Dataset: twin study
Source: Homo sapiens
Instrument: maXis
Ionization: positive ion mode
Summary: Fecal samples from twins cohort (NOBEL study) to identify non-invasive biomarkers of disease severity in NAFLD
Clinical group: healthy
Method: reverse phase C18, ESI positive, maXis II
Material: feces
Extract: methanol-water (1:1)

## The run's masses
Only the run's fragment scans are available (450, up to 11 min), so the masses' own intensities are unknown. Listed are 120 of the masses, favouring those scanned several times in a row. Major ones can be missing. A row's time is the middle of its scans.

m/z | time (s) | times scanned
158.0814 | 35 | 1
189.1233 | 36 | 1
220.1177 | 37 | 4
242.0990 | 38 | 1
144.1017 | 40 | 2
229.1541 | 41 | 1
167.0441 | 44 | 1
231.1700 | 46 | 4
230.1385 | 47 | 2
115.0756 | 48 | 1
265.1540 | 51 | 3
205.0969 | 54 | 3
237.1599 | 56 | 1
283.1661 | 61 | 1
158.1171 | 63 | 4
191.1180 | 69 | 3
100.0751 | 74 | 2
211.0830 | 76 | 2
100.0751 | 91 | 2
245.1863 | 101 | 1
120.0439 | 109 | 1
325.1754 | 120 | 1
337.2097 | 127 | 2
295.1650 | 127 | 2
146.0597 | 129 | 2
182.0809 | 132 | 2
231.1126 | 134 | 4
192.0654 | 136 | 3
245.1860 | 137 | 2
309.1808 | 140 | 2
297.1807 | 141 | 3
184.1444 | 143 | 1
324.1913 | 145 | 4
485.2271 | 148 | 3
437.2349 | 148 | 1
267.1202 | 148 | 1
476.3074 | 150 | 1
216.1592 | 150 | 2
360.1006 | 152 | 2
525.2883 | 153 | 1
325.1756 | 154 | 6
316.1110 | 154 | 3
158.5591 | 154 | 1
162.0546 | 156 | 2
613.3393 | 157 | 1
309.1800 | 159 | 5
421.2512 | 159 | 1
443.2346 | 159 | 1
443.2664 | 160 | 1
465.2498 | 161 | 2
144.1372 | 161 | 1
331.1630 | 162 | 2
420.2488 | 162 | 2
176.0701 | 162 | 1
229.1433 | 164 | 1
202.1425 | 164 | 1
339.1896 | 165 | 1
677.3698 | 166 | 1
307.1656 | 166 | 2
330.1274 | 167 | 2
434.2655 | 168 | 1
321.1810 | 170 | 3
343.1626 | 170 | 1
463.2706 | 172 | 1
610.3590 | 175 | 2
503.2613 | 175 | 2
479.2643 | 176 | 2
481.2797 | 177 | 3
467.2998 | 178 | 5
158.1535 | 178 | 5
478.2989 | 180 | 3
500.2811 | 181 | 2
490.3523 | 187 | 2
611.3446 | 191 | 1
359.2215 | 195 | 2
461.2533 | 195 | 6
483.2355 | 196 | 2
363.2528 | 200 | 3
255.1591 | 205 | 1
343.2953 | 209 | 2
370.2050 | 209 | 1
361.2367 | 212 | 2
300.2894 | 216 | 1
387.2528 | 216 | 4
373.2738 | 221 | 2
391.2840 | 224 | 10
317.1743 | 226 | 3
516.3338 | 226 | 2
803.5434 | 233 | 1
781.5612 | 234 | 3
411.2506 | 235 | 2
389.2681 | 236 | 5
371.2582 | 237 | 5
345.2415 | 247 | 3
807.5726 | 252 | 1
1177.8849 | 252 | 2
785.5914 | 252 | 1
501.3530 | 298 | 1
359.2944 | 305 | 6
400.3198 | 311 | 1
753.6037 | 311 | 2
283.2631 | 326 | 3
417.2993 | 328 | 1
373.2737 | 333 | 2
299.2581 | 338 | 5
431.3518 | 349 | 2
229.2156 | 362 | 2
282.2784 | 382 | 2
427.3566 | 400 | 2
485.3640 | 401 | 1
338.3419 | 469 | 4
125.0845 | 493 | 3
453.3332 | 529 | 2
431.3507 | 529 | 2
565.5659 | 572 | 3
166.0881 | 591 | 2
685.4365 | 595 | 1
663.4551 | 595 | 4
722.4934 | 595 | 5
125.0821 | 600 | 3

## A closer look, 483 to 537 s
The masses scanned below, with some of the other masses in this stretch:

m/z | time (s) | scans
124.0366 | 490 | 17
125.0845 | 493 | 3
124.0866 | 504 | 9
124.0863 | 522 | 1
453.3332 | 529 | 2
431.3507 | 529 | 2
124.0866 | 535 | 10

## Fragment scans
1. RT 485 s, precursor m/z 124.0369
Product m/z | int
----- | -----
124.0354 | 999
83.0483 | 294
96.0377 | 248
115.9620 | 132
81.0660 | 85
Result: Best ion formula, uncertain: C4H7NNaO2+. A better scan would help confirm this.

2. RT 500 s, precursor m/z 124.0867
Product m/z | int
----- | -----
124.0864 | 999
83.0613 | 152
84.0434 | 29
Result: Best ion formula, uncertain: C6H10N3+. A better scan would help confirm this.

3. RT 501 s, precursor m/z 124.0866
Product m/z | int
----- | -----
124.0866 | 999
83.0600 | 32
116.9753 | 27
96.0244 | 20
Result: Composition C6H10N3+; not identified further.

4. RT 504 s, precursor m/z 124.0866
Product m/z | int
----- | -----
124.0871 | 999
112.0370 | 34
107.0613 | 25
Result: Best ion formula, uncertain: C6H10N3+. A better scan would help confirm this.

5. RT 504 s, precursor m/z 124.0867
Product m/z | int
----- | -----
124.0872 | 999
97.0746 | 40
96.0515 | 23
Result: Composition C6H10N3+; not identified further. A better scan would help confirm this.

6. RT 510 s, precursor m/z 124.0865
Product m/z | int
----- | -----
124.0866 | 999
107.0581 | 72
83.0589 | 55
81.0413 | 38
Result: Composition C6H10N3+; not identified further. A better scan would help confirm this.

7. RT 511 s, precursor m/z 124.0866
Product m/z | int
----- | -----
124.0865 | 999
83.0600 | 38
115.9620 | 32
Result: Composition C6H10N3+; not identified further. A better scan would help confirm this. (p = 0.97).
Fragment ions:
- 124.0865 = C6H10N3+ (precursor)
- 83.0600 = C4H7N2+ loss of C2H3N

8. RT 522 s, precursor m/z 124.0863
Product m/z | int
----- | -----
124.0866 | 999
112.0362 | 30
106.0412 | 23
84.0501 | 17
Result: Best ion formula, uncertain: C6H10N3+.

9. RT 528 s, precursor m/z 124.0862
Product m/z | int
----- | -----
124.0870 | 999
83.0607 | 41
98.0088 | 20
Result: Composition C6H10N3+; not identified further. A better scan would help confirm this. (p = 0.93).
Fragment ions:
- 124.0870 = C6H10N3+ (precursor)
- 83.0607 = C4H7N2+ loss of C2H3N

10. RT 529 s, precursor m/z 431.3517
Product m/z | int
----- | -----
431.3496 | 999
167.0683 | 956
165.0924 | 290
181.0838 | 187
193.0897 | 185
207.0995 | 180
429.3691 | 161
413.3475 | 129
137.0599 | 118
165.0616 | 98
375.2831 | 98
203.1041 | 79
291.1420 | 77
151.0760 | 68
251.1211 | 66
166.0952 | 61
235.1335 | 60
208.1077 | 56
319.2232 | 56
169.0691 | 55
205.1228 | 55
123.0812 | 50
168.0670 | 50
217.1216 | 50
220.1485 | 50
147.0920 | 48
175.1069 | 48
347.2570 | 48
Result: Composition C28H47O3+; not identified further. A better scan would help confirm this.

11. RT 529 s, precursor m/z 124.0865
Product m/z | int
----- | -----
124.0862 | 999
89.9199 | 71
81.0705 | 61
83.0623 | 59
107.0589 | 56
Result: Composition C6H10N3+; not identified further.

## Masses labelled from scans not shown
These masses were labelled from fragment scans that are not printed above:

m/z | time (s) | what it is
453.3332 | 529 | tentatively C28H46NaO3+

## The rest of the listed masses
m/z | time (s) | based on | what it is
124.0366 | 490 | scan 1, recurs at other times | tentatively C4H7NNaO2+ (perhaps background, or a peak's tail)
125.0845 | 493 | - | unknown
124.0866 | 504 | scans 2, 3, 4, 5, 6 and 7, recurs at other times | tentatively C6H10N3+ (perhaps background, or a peak's tail)
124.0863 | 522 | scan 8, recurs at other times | tentatively C6H10N3+ (perhaps background, or a peak's tail)
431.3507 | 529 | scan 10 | probably C28H47O3+
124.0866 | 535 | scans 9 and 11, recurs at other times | probably C6H10N3+ (perhaps background, or a peak's tail)